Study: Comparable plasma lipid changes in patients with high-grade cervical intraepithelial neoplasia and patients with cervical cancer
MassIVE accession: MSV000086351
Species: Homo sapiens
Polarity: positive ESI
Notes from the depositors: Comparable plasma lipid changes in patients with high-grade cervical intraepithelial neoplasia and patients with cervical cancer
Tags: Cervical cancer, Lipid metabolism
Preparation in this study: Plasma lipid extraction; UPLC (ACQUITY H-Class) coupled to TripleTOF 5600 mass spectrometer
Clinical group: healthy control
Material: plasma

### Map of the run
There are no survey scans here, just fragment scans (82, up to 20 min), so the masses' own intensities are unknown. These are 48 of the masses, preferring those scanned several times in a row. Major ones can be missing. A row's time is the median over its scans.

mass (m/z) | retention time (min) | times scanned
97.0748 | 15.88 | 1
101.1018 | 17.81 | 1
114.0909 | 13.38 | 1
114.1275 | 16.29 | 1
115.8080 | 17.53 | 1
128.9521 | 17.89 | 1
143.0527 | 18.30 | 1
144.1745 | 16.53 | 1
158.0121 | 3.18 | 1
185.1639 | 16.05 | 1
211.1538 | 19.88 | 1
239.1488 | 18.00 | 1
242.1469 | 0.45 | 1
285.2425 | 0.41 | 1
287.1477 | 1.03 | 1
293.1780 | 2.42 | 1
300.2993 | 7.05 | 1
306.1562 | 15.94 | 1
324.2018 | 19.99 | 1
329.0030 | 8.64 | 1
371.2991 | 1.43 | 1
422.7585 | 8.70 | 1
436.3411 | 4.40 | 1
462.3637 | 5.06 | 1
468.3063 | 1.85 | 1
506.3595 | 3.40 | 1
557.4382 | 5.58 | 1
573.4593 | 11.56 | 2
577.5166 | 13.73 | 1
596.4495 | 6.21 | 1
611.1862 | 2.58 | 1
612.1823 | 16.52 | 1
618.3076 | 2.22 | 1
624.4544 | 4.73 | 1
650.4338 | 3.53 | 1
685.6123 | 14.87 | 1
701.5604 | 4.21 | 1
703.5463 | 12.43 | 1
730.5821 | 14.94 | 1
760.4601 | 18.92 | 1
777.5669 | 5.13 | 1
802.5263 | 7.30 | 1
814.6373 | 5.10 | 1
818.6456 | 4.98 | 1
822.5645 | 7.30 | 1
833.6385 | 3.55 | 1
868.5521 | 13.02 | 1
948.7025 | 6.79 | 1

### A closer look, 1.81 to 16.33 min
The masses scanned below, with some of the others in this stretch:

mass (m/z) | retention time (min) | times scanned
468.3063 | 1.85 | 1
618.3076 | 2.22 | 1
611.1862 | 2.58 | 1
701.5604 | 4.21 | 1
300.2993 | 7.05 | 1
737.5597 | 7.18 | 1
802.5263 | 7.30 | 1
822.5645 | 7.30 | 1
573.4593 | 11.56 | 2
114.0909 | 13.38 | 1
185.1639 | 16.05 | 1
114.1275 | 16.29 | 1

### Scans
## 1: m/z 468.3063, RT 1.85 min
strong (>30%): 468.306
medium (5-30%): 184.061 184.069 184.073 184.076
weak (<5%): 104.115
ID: Tentative composition C22H47NO7P+.
Peaks: 184.061 C8H10NO4+; 184.073 C5H15NO4P+; 184.076 C12H10NO+; 468.306 precursor

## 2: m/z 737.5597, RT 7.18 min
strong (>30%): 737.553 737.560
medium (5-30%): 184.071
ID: Tentative composition C42H78N2O6P+.

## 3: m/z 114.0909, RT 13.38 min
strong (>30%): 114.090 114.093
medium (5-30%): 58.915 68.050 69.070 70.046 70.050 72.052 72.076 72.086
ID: C6H12NO+; most likely C6H11NO as [M+H]+. No structure assigned.

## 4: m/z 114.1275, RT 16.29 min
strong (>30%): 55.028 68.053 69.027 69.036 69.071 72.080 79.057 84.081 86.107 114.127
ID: Tentative composition C7H16N+.

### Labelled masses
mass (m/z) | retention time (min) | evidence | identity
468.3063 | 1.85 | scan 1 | tentatively C22H47NO7P+
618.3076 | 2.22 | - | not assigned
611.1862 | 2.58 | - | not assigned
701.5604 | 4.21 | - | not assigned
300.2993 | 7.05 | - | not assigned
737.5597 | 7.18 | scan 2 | tentatively C42H78N2O6P+
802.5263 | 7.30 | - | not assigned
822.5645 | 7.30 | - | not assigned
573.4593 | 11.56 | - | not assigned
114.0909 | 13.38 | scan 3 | probably C6H11NO [M+H]+
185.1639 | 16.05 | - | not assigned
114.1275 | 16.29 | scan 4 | tentatively C7H16N+